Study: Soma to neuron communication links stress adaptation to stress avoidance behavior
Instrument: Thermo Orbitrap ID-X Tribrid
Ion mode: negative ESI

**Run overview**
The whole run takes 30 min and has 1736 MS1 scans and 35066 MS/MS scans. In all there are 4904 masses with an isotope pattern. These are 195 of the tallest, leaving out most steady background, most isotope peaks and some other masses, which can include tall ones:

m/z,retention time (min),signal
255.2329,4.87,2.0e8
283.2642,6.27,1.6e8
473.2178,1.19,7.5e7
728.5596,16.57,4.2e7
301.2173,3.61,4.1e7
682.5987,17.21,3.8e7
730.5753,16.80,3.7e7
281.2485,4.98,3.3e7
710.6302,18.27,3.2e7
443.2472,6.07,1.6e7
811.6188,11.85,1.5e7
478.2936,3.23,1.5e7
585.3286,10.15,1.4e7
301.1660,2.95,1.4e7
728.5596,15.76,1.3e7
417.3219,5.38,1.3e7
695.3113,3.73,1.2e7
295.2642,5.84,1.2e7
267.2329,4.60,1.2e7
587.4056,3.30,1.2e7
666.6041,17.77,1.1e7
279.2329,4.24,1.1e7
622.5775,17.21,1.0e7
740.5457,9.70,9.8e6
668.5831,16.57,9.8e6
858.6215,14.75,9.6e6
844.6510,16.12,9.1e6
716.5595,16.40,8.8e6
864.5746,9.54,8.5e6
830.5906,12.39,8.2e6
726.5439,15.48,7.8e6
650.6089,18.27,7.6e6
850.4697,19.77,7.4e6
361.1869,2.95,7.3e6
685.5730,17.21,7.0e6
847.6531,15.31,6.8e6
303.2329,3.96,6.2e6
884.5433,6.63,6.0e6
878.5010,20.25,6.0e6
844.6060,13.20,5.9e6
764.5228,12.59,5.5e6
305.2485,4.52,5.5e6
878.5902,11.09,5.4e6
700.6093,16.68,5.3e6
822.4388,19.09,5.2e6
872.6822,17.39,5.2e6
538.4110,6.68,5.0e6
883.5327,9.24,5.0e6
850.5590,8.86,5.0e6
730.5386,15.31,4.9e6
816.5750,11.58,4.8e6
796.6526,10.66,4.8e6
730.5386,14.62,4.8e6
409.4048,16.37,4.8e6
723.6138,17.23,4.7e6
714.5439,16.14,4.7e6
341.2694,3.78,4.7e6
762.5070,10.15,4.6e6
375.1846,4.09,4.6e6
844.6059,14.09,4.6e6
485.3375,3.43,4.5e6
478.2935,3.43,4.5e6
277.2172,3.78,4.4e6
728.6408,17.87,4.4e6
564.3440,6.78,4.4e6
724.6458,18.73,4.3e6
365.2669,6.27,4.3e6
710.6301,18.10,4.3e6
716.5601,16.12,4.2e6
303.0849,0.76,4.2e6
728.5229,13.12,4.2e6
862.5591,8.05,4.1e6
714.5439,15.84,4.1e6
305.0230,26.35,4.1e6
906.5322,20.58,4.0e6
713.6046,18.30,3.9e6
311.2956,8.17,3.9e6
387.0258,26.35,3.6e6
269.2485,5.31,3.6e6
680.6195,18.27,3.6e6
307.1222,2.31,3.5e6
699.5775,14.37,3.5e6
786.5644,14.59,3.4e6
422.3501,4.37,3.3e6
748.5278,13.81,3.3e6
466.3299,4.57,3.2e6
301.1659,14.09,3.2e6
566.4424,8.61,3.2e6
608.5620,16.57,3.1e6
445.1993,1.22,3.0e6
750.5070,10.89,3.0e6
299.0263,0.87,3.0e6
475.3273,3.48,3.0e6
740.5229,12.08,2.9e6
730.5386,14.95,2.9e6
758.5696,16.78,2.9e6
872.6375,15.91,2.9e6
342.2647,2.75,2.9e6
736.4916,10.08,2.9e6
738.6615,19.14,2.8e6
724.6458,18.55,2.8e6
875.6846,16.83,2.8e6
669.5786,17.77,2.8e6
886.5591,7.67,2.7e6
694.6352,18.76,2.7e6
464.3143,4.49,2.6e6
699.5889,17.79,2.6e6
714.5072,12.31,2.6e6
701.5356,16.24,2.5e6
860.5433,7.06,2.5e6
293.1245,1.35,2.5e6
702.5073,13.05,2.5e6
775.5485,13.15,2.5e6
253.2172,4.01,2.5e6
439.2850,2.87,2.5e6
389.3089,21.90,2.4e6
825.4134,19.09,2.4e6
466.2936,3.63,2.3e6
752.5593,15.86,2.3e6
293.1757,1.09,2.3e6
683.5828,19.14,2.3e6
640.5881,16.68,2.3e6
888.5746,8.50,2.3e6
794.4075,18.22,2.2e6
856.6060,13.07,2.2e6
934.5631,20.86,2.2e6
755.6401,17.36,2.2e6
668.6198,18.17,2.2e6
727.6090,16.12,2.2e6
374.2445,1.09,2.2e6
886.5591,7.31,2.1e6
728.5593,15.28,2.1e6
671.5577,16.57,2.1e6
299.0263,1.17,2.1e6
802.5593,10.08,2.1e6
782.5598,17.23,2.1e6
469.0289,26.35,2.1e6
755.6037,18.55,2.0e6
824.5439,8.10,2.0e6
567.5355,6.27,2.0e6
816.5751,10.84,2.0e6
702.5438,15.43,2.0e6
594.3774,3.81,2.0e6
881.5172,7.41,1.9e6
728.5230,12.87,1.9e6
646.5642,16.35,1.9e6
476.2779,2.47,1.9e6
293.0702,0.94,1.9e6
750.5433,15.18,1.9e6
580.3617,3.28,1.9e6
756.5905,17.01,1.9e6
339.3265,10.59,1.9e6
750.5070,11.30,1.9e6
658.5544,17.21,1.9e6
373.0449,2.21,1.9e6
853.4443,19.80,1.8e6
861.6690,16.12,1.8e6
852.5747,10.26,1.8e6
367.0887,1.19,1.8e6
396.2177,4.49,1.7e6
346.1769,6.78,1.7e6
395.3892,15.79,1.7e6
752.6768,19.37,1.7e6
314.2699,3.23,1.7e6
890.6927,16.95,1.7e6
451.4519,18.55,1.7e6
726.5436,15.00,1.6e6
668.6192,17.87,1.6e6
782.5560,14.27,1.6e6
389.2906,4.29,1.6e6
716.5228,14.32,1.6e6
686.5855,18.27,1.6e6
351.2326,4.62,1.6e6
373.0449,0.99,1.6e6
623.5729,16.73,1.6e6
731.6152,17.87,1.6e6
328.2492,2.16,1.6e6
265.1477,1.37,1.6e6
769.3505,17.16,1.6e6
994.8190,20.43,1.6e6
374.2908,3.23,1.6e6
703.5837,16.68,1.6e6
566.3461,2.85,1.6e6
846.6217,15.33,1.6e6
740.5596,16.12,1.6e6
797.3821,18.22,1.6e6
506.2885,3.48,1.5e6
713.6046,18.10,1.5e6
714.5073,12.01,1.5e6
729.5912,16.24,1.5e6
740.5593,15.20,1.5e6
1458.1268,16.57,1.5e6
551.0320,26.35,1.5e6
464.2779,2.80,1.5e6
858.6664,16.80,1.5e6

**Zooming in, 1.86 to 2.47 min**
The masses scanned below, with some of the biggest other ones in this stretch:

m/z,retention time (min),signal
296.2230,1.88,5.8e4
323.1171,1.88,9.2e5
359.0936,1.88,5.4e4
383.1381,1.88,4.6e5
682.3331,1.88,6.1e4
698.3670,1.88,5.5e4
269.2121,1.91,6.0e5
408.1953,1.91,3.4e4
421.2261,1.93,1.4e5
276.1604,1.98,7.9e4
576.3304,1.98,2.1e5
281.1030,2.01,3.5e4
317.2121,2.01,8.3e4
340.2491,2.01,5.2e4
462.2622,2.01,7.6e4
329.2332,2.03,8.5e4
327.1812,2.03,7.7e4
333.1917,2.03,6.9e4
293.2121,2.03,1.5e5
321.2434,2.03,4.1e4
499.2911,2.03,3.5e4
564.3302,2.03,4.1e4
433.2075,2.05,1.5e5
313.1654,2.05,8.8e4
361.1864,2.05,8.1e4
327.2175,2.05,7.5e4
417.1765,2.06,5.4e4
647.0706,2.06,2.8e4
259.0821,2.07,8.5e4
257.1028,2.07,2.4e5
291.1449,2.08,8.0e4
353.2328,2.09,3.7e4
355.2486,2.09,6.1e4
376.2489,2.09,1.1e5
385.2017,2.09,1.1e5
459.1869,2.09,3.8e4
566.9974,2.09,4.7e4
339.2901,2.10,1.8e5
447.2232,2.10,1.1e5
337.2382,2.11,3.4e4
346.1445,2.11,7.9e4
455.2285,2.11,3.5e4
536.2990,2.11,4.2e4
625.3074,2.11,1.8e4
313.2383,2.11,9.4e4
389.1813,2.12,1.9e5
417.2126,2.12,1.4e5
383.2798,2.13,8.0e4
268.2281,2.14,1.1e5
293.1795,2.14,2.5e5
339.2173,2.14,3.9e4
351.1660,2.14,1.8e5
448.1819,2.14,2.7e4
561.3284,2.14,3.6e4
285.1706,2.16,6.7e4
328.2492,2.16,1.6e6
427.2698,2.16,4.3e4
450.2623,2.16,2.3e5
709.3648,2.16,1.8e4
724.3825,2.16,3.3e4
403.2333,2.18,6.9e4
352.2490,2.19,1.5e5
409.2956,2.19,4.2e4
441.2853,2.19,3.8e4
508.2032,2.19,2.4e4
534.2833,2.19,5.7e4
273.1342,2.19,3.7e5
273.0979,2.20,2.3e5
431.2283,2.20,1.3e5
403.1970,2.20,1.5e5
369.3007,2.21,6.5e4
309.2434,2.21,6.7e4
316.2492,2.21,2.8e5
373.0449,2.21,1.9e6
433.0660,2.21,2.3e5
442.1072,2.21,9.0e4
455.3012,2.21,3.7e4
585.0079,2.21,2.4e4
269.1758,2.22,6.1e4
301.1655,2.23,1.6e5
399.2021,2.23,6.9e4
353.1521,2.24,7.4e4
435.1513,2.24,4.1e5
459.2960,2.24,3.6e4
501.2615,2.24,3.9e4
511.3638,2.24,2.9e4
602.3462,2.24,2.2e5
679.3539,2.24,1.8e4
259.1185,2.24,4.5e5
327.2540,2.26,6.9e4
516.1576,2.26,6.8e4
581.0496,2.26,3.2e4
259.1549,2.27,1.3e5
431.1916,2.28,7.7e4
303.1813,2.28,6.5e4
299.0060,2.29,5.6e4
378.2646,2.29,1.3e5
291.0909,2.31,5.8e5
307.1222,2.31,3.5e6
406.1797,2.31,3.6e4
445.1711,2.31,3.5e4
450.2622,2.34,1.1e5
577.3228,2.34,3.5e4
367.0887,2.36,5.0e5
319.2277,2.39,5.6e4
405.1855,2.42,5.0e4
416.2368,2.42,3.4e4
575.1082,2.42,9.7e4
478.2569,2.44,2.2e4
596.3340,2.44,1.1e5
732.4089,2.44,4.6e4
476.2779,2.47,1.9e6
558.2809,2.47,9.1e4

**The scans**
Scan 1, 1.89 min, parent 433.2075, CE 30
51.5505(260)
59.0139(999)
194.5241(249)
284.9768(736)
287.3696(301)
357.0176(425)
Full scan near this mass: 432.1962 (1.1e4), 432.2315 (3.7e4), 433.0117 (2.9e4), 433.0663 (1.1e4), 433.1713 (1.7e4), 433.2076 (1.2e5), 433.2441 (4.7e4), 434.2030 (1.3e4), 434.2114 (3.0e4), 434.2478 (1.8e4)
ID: Best ion formula, uncertain: C20H33O10-. A better scan would help confirm this. Much of the strong signal is not assigned to this ion.

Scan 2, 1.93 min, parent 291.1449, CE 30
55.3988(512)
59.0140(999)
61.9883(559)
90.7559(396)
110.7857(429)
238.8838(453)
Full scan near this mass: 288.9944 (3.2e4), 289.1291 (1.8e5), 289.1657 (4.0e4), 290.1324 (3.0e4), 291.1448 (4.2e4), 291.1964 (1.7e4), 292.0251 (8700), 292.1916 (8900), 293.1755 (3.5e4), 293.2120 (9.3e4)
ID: Composition C13H23O7-; not identified further. Another ion of the same compound would help confirm this. Much of the strong signal is not assigned to this ion.

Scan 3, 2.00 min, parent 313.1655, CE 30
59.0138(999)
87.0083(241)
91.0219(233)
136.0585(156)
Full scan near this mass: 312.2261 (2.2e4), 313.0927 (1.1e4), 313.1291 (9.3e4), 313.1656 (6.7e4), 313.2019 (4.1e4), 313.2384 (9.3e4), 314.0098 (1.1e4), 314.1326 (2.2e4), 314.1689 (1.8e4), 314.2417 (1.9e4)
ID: Composition C16H25O6-; not identified further. Estimated probability 0.90.
Fragment ions: 59.0138 = C2H3O2-; 87.0083 = C3H3O3-

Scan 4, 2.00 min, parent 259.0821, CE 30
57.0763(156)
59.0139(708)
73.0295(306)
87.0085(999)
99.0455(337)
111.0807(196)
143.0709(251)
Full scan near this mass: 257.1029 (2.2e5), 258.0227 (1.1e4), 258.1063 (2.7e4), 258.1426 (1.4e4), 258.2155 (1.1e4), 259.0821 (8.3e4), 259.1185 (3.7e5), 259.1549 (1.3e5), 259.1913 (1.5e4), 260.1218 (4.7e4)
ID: Composition C11H15O7-; not identified further. Estimated probability 0.99.
Fragment ions: 59.0139 = C2H3O2-; 73.0295 = C3H5O2-; 87.0085 = C3H3O3-; 99.0455 = C5H7O2-; 111.0807 = C7H11O-; 143.0709 = C7H11O3-

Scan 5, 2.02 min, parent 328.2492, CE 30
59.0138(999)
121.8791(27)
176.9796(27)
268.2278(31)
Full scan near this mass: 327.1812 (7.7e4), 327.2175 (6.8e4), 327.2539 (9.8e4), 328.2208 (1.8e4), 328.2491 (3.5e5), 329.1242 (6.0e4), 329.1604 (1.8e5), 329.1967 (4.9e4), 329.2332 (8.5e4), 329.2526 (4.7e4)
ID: Composition C18H34NO4-; not identified further. Estimated probability 0.96.
Fragment ions: 59.0138 = C2H3O2-

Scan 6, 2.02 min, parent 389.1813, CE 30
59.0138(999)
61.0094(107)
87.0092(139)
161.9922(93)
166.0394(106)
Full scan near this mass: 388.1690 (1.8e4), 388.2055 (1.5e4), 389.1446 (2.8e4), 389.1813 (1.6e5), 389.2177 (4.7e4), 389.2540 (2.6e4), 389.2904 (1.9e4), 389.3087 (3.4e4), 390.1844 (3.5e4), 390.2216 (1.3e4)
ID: Composition C18H29O9-; not identified further. Estimated probability 0.95.
Fragment ions: 59.0138 = C2H3O2-; 87.0092 = C3H3O3-

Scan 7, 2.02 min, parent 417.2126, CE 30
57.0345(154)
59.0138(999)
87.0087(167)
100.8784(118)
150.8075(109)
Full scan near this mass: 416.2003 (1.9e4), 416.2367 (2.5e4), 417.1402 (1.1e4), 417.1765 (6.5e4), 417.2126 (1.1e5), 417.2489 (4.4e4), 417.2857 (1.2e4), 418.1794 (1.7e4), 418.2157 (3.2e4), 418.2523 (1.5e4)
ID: Best ion formula, uncertain: C20H33O9-. Estimated probability 0.83. The spectrum may be mixed.
Fragment ions: 57.0345 = C3H5O-; 59.0138 = C2H3O2-; 87.0087 = C3H3O3-

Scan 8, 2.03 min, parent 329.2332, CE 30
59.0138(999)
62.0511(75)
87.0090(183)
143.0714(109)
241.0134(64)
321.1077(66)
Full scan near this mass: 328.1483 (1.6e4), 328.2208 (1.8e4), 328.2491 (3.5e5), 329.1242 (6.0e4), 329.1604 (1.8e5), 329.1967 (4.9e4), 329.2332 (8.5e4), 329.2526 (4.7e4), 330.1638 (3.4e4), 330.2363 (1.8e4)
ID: Best ion formula, uncertain: C18H33O5-. Estimated probability 0.57. The spectrum may be mixed.
Fragment ions: 59.0138 = C2H3O2-; 87.0090 = C3H3O3-; 143.0714 = C7H11O3-

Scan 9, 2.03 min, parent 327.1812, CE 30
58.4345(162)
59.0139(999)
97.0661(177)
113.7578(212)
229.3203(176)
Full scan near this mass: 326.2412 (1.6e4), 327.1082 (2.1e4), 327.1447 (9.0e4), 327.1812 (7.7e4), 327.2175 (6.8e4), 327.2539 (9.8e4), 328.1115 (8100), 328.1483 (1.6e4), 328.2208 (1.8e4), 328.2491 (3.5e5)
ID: Composition C17H27O6-; not identified further. Estimated probability 0.98. The spectrum may be mixed.
Fragment ions: 59.0139 = C2H3O2-; 97.0661 = C6H9O-

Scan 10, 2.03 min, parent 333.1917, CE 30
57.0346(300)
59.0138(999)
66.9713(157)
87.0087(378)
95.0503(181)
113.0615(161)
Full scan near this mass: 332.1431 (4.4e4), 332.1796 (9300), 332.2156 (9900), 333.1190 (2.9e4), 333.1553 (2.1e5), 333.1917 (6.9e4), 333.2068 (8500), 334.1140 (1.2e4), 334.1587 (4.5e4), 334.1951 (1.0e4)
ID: Composition C16H29O7-; not identified further. A better scan would help confirm this. Estimated probability 0.92. The spectrum may be mixed.
Fragment ions: 57.0346 = C3H5O-; 59.0138 = C2H3O2-; 87.0087 = C3H3O3-; 95.0503 = C6H7O-; 113.0615 = C6H9O2-

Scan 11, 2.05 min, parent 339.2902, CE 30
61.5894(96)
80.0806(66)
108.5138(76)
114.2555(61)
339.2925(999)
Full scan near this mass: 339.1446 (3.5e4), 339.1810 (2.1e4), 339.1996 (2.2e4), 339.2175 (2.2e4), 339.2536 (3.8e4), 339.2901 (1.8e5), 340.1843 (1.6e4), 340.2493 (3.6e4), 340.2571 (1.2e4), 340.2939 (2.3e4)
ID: Best ion formula, uncertain: C21H39O3-. A better scan would help confirm this.

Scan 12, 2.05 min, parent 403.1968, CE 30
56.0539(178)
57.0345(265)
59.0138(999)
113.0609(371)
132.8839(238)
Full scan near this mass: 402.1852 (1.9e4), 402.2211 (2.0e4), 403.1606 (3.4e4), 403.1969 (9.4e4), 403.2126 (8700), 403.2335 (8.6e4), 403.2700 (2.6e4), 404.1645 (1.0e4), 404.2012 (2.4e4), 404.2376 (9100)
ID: Best ion formula, uncertain: C19H31O9-. Estimated probability 0.75. The spectrum may be mixed.
Fragment ions: 57.0345 = C3H5O-; 59.0138 = C2H3O2-; 113.0609 = C6H9O2-

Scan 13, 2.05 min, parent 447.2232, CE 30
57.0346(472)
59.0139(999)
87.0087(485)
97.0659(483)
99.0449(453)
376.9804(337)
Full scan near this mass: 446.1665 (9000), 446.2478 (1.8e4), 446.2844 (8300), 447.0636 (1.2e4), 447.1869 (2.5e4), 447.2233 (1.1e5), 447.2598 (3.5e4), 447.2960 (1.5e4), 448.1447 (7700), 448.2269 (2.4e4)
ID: Composition C21H35O10-; not identified further. Estimated probability 0.95.
Fragment ions: 57.0346 = C3H5O-; 59.0139 = C2H3O2-; 87.0087 = C3H3O3-; 97.0659 = C6H9O-; 99.0449 = C5H7O2-

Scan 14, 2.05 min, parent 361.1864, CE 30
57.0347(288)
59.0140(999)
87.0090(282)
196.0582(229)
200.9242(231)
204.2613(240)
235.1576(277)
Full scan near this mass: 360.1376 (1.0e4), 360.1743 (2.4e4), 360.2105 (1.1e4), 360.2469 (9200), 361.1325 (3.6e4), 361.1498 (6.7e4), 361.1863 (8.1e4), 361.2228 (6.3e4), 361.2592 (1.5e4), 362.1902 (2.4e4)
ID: Best ion formula, uncertain: C17H29O8-. Estimated probability 0.88. The spectrum may be mixed.
Fragment ions: 57.0347 = C3H5O-; 59.0140 = C2H3O2-; 87.0090 = C3H3O3-

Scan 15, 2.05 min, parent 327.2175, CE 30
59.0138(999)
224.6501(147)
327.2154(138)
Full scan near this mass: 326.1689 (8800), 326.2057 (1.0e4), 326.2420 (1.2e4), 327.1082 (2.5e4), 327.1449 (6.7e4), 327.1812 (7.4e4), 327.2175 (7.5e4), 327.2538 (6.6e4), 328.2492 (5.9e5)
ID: Composition C18H31O5-; not identified further. A better scan would help confirm this. Estimated probability 0.95. The spectrum may be mixed.
Fragment ions: 59.0138 = C2H3O2-; 327.2154 = C18H31O5- (precursor)

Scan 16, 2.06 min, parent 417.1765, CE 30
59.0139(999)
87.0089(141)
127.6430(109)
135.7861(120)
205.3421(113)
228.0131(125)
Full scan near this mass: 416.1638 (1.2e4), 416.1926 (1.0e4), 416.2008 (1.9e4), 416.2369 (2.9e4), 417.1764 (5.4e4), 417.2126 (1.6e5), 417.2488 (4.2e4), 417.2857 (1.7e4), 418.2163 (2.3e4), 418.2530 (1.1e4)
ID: Best ion formula, uncertain: C19H29O10-. Estimated probability 0.80. The spectrum may be mixed.
Fragment ions: 59.0139 = C2H3O2-; 87.0089 = C3H3O3-

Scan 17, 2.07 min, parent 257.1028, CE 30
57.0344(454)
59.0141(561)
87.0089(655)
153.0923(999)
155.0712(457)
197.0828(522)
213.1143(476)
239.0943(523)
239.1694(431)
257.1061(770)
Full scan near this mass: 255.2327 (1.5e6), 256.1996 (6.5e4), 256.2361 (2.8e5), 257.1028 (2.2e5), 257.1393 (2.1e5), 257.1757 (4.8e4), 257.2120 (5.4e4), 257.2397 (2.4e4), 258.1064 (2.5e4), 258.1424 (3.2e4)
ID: Composition C12H17O6-; not identified further. A better scan would help confirm this. Estimated probability 0.97. The spectrum may be mixed.
Fragment ions: 57.0344 = C3H5O-; 59.0141 = C2H3O2-; 87.0089 = C3H3O3-; 153.0923 = C9H13O2-; 155.0712 = C8H11O3-; 197.0828 = C10H13O4- (C2H4O2 lost); 257.1061 = C12H17O6- (precursor)

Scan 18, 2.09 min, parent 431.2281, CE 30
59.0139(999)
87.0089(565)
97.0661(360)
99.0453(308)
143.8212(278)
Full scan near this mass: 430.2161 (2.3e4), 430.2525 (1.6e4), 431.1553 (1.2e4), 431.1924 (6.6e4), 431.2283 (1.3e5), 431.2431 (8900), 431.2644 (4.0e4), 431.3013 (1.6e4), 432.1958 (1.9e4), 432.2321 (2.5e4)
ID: Composition C21H35O9-; not identified further. Estimated probability 0.92.
Fragment ions: 59.0139 = C2H3O2-; 87.0089 = C3H3O3-; 97.0661 = C6H9O-; 99.0453 = C5H7O2-

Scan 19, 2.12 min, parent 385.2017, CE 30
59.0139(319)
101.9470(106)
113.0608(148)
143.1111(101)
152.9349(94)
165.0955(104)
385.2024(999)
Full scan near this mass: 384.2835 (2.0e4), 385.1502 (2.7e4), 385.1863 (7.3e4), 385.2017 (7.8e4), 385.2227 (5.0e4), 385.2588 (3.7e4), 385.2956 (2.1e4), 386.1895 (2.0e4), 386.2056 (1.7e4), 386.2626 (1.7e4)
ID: Composition C23H29O5-; not identified further. Estimated probability 0.95.
Fragment ions: 59.0139 = C2H3O2-; 113.0608 = C6H9O2-; 385.2024 = C23H29O5- (precursor)

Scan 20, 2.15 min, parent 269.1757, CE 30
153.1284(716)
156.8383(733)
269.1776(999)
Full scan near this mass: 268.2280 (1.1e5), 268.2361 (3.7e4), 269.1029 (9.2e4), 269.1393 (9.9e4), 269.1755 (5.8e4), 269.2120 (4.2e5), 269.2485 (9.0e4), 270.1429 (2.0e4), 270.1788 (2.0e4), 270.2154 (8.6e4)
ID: Best ion formula, uncertain: C15H25O4-. A better scan would help confirm this. The spectrum may be mixed.

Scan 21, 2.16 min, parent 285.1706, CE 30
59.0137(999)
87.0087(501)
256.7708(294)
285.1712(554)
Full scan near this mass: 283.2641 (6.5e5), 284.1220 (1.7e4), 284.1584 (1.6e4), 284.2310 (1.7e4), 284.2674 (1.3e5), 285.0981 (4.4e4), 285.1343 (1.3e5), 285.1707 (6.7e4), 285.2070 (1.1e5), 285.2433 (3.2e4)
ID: Best ion formula, uncertain: C15H25O5-. Estimated probability 0.89. The spectrum may be mixed.
Fragment ions: 59.0137 = C2H3O2-; 87.0087 = C3H3O3-; 285.1712 = C15H25O5- (precursor)

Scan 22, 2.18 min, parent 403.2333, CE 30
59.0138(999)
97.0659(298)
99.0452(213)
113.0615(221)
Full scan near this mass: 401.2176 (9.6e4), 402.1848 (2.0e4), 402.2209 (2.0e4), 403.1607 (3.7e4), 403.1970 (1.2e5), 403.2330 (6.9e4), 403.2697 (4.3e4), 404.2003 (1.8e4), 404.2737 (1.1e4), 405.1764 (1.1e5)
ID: Composition C20H35O8-; not identified further. Estimated probability 0.98.
Fragment ions: 59.0138 = C2H3O2-; 97.0659 = C6H9O-; 99.0452 = C5H7O2-; 113.0615 = C6H9O2-

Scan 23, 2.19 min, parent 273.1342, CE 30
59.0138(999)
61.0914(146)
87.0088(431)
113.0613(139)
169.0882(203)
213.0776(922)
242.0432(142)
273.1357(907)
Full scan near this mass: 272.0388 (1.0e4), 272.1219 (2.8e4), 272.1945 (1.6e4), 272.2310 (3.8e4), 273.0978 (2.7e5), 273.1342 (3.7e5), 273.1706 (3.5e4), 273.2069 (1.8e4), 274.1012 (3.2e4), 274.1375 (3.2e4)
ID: Composition C13H21O6-; not identified further. Estimated probability 1.00.
Fragment ions: 59.0138 = C2H3O2-; 87.0088 = C3H3O3-; 113.0613 = C6H9O2-; 213.0776 = C10H13O5- (C3H8O lost); 273.1357 = C13H21O6- (precursor)

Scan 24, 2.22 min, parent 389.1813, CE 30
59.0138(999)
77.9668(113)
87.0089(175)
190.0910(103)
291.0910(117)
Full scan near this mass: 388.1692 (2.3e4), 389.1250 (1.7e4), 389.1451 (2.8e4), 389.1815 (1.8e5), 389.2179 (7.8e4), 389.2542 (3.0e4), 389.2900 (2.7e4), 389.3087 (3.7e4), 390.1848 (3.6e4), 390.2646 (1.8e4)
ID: Composition C18H29O9-; not identified further. Estimated probability 0.95.
Fragment ions: 59.0138 = C2H3O2-; 87.0089 = C3H3O3-

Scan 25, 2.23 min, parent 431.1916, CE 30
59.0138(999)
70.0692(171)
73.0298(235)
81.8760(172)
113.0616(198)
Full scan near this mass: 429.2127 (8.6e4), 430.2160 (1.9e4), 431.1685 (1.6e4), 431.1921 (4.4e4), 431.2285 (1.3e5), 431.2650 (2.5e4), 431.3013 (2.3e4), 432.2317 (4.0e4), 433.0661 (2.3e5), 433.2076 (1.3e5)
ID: Composition C20H31O10-; not identified further. Estimated probability 0.95.
Fragment ions: 59.0138 = C2H3O2-; 73.0298 = C3H5O2-; 113.0616 = C6H9O2-

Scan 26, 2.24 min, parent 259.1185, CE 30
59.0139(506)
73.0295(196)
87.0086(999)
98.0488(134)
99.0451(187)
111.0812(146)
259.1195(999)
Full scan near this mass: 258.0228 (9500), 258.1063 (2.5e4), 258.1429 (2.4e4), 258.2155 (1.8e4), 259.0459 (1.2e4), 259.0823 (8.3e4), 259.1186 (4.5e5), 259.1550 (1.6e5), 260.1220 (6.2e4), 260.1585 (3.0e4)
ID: Composition C12H19O6-; not identified further. Estimated probability 1.00.
Fragment ions: 59.0139 = C2H3O2-; 73.0295 = C3H5O2-; 87.0086 = C3H3O3-; 99.0451 = C5H7O2-; 111.0812 = C7H11O-; 259.1195 = C12H19O6- (precursor)

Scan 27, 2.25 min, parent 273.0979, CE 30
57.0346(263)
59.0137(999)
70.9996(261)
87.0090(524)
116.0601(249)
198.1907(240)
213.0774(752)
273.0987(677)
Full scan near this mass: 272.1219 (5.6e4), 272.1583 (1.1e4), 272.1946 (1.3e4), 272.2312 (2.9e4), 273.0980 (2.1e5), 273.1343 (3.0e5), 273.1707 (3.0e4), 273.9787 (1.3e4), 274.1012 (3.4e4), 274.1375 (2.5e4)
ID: Composition C12H17O7-; not identified further. Estimated probability 0.99.
Fragment ions: 57.0346 = C3H5O-; 59.0137 = C2H3O2-; 87.0090 = C3H3O3-; 213.0774 = C10H13O5- (C2H4O2 lost); 273.0987 = C12H17O7- (precursor)

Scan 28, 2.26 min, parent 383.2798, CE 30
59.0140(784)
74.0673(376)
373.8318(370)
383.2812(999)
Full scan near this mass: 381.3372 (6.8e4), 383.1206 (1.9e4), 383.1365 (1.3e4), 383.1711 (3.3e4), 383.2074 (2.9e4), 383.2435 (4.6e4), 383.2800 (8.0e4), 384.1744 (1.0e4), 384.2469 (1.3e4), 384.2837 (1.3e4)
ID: Composition C22H39O5-; not identified further. Estimated probability 0.95.
Fragment ions: 59.0140 = C2H3O2-; 383.2812 = C22H39O5- (precursor)

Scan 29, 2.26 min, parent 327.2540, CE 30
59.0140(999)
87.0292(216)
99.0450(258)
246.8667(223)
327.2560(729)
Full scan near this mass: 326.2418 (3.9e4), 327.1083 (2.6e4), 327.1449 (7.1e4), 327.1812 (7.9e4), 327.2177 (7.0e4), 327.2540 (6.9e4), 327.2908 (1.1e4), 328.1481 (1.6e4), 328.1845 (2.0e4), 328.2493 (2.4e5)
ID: Composition C19H35O4-; not identified further. Estimated probability 0.93.
Fragment ions: 59.0140 = C2H3O2-; 99.0450 = C5H7O2-; 327.2560 = C19H35O4- (precursor)

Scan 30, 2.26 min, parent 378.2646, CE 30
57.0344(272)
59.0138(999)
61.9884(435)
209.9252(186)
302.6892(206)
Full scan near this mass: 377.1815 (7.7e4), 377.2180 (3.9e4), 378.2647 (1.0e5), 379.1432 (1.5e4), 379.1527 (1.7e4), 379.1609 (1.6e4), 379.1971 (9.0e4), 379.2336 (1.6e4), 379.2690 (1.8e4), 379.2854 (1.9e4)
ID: Best ion formula, uncertain: C22H36NO4-. Estimated probability 0.80.
Fragment ions: 57.0344 = C3H5O-; 59.0138 = C2H3O2-

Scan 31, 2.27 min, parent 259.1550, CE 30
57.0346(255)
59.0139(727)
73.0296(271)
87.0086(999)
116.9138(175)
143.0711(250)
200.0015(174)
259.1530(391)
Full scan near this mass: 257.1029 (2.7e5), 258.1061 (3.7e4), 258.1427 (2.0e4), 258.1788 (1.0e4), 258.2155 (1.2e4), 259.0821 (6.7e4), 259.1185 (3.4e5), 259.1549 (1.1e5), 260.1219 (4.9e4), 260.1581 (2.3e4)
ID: Composition C13H23O5-; not identified further. Estimated probability 1.00.
Fragment ions: 57.0346 = C3H5O-; 59.0139 = C2H3O2-; 73.0296 = C3H5O2-; 87.0086 = C3H3O3-; 143.0711 = C7H11O3-; 259.1530 = C13H23O5- (precursor)

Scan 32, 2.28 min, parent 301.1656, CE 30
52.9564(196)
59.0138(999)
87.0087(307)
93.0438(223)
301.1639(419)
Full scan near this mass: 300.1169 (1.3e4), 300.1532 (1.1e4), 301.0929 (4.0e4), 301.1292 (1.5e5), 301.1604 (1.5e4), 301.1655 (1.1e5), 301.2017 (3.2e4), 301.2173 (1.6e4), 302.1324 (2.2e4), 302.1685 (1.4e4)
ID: Composition C15H25O6-; not identified further. Estimated probability 0.96.
Fragment ions: 59.0138 = C2H3O2-; 87.0087 = C3H3O3-; 301.1639 = C15H25O6- (precursor)

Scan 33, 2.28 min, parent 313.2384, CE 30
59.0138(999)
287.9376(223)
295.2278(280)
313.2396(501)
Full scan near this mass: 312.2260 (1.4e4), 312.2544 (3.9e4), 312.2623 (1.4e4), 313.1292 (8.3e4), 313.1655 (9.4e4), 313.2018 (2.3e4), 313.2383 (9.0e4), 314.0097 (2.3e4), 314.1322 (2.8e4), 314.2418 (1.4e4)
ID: Composition C18H33O4-; not identified further. Estimated probability 0.98.
Fragment ions: 59.0138 = C2H3O2-; 295.2278 = C18H31O3- (H2O lost); 313.2396 = C18H33O4- (precursor)

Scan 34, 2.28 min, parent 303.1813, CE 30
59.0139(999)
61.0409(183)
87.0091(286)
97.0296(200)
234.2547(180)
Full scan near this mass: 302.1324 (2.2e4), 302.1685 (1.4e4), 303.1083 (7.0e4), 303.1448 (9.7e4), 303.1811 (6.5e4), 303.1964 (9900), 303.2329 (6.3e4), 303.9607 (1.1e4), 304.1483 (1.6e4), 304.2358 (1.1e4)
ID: Composition C15H27O6-; not identified further. Estimated probability 0.93.
Fragment ions: 59.0139 = C2H3O2-; 87.0091 = C3H3O3-; 97.0296 = C5H5O2-

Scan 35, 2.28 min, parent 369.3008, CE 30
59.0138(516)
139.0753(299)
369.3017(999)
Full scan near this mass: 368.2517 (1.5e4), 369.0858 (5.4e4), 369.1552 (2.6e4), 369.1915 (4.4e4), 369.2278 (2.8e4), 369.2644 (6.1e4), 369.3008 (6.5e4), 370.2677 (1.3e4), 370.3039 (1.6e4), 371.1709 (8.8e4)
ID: Composition C22H41O4-; not identified further. Estimated probability 0.97.
Fragment ions: 59.0138 = C2H3O2-; 369.3017 = C22H41O4- (precursor)

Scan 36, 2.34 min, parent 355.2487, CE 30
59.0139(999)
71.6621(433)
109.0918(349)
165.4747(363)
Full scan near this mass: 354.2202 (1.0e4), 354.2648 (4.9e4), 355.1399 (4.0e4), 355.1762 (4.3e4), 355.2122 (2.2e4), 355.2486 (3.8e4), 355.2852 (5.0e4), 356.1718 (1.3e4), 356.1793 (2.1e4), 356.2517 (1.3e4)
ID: Best ion formula, uncertain: C20H35O5-. Another ion of the same compound would help confirm this. The spectrum may be mixed.

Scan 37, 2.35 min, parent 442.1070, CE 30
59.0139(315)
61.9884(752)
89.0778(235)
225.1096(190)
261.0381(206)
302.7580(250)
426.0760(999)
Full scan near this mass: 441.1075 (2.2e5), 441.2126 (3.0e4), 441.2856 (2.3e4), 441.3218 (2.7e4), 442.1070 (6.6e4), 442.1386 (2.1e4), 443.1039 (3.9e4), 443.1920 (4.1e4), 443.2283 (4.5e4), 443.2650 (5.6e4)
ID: Ranked ion formulas (unconfirmed): C21H20N3O6S-, score 0.76. Assuming C21H20N3O6S-: peaks explained: 426.0760 C20H16N3O6S-, 261.0381 C17H9OS-, 59.0139 C2H3O2-. The spectrum may be mixed.

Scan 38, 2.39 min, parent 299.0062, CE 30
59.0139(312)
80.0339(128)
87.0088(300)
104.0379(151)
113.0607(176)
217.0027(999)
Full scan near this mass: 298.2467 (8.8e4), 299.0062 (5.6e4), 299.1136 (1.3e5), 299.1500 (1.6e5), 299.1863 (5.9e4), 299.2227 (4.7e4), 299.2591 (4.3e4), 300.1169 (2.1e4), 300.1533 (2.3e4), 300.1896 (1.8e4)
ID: No annotation. The spectrum may be mixed.

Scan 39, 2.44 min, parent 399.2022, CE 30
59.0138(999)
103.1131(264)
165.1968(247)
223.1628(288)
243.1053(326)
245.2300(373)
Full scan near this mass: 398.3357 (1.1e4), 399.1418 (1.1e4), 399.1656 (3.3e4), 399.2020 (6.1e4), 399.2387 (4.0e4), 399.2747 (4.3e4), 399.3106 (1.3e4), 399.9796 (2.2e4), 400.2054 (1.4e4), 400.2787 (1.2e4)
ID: Composition C20H31O8-; not identified further. A better scan would help confirm this. Estimated probability 0.95. The spectrum may be mixed.
Fragment ions: 59.0138 = C2H3O2-; 103.1131 = C6H15O-

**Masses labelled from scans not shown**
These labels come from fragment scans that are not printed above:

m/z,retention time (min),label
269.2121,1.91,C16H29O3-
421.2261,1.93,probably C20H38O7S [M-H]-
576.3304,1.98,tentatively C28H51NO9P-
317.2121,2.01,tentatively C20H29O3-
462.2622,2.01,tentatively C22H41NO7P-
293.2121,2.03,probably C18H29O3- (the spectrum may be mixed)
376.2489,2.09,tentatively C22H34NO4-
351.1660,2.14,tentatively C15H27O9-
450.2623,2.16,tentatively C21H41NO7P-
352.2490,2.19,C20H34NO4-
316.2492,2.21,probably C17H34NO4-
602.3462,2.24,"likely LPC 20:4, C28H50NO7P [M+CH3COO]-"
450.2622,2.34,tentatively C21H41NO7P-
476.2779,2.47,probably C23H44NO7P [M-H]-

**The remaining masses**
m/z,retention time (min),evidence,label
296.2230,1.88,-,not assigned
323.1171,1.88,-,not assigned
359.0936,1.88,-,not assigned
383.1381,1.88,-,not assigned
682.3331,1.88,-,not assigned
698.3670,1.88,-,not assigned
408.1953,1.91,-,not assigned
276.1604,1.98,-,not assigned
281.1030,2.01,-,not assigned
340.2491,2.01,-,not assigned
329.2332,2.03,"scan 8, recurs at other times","tentatively C18H33O5- (the spectrum may be mixed) (perhaps background, or a peak's tail)"
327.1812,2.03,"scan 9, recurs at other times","C17H27O6- (the spectrum may be mixed) (perhaps background, or a peak's tail)"
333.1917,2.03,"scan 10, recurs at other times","probably C16H29O7- (the spectrum may be mixed) (perhaps background, or a peak's tail)"
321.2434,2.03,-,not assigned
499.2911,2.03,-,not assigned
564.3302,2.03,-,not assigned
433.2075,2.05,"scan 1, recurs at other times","tentatively C20H33O10- (the spectrum may be mixed) (perhaps background, or a peak's tail)"
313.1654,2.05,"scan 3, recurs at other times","C16H25O6- (perhaps background, or a peak's tail)"
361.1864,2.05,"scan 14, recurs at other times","tentatively C17H29O8- (the spectrum may be mixed) (perhaps background, or a peak's tail)"
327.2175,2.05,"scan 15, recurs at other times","probably C18H31O5- (the spectrum may be mixed) (perhaps background, or a peak's tail)"
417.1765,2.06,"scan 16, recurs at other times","tentatively C19H29O10- (the spectrum may be mixed) (perhaps background, or a peak's tail)"
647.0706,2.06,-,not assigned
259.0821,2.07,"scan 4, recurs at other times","C11H15O7- (perhaps background, or a peak's tail)"
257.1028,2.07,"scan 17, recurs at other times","probably C12H17O6- (the spectrum may be mixed) (perhaps background, or a peak's tail)"
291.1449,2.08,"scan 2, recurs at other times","probably C13H23O7- (the spectrum may be mixed) (perhaps background, or a peak's tail)"
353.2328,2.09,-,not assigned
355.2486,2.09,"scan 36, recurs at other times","tentatively C20H35O5- (the spectrum may be mixed) (perhaps background, or a peak's tail)"
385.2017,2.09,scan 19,C23H29O5-
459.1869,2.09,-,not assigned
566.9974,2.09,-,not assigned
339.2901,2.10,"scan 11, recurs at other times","tentatively C21H39O3- (perhaps background, or a peak's tail)"
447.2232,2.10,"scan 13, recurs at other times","C21H35O10- (perhaps background, or a peak's tail)"
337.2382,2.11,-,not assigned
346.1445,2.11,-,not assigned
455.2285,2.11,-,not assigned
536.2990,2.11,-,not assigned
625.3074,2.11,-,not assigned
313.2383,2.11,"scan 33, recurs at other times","C18H33O4- (perhaps background, or a peak's tail)"
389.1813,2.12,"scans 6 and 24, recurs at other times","C18H29O9- (perhaps background, or a peak's tail)"
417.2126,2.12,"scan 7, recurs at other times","tentatively C20H33O9- (the spectrum may be mixed) (perhaps background, or a peak's tail)"
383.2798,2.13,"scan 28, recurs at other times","C22H39O5- (perhaps background, or a peak's tail)"
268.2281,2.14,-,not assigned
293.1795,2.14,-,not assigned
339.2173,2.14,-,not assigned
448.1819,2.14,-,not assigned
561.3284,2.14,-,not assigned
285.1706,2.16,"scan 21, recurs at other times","tentatively C15H25O5- (the spectrum may be mixed) (perhaps background, or a peak's tail)"
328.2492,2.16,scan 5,C18H34NO4-
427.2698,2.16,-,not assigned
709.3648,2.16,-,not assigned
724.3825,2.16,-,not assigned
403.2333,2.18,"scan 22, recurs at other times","C20H35O8- (perhaps background, or a peak's tail)"
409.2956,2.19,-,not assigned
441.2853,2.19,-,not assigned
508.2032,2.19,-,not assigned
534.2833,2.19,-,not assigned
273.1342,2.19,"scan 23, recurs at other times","C13H21O6- (perhaps background, or a peak's tail)"
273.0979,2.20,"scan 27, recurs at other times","C12H17O7- (perhaps background, or a peak's tail)"
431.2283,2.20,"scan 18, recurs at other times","C21H35O9- (perhaps background, or a peak's tail)"
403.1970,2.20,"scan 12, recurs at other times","tentatively C19H31O9- (the spectrum may be mixed) (perhaps background, or a peak's tail)"
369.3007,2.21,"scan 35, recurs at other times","C22H41O4- (perhaps background, or a peak's tail)"
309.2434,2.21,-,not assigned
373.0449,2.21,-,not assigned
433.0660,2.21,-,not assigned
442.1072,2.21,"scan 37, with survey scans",probably an isotope peak of 441.1075
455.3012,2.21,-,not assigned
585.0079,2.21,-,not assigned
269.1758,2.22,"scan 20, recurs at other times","tentatively C15H25O4- (the spectrum may be mixed) (perhaps background, or a peak's tail)"
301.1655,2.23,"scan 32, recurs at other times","C15H25O6- (perhaps background, or a peak's tail)"
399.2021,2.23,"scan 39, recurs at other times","probably C20H31O8- (the spectrum may be mixed) (perhaps background, or a peak's tail)"
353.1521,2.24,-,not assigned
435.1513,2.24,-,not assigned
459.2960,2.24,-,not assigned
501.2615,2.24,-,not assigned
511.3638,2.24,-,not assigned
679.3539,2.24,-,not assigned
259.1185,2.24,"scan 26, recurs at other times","C12H19O6- (perhaps background, or a peak's tail)"
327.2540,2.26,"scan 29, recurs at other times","C19H35O4- (perhaps background, or a peak's tail)"
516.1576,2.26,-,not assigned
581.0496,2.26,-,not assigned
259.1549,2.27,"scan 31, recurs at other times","C13H23O5- (perhaps background, or a peak's tail)"
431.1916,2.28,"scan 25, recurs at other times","C20H31O10- (perhaps background, or a peak's tail)"
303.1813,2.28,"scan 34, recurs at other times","C15H27O6- (perhaps background, or a peak's tail)"
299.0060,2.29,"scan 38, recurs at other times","not assigned (perhaps background, or a peak's tail)"
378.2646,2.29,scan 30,tentatively C22H36NO4-
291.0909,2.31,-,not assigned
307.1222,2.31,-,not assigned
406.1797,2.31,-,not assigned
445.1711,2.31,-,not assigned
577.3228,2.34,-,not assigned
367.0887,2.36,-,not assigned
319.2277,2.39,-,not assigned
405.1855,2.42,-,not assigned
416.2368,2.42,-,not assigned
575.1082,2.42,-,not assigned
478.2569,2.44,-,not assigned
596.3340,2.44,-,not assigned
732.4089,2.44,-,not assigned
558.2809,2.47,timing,probably [M-H+CH3COONa]- of the molecule that gives 476.2779 (C23H44NO7P)

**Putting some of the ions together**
- At 2.47 min, 2 masses probably come from one molecule, C23H44NO7P: 476.2779 [M-H]- and 558.2809 [M-H+CH3COONa]-.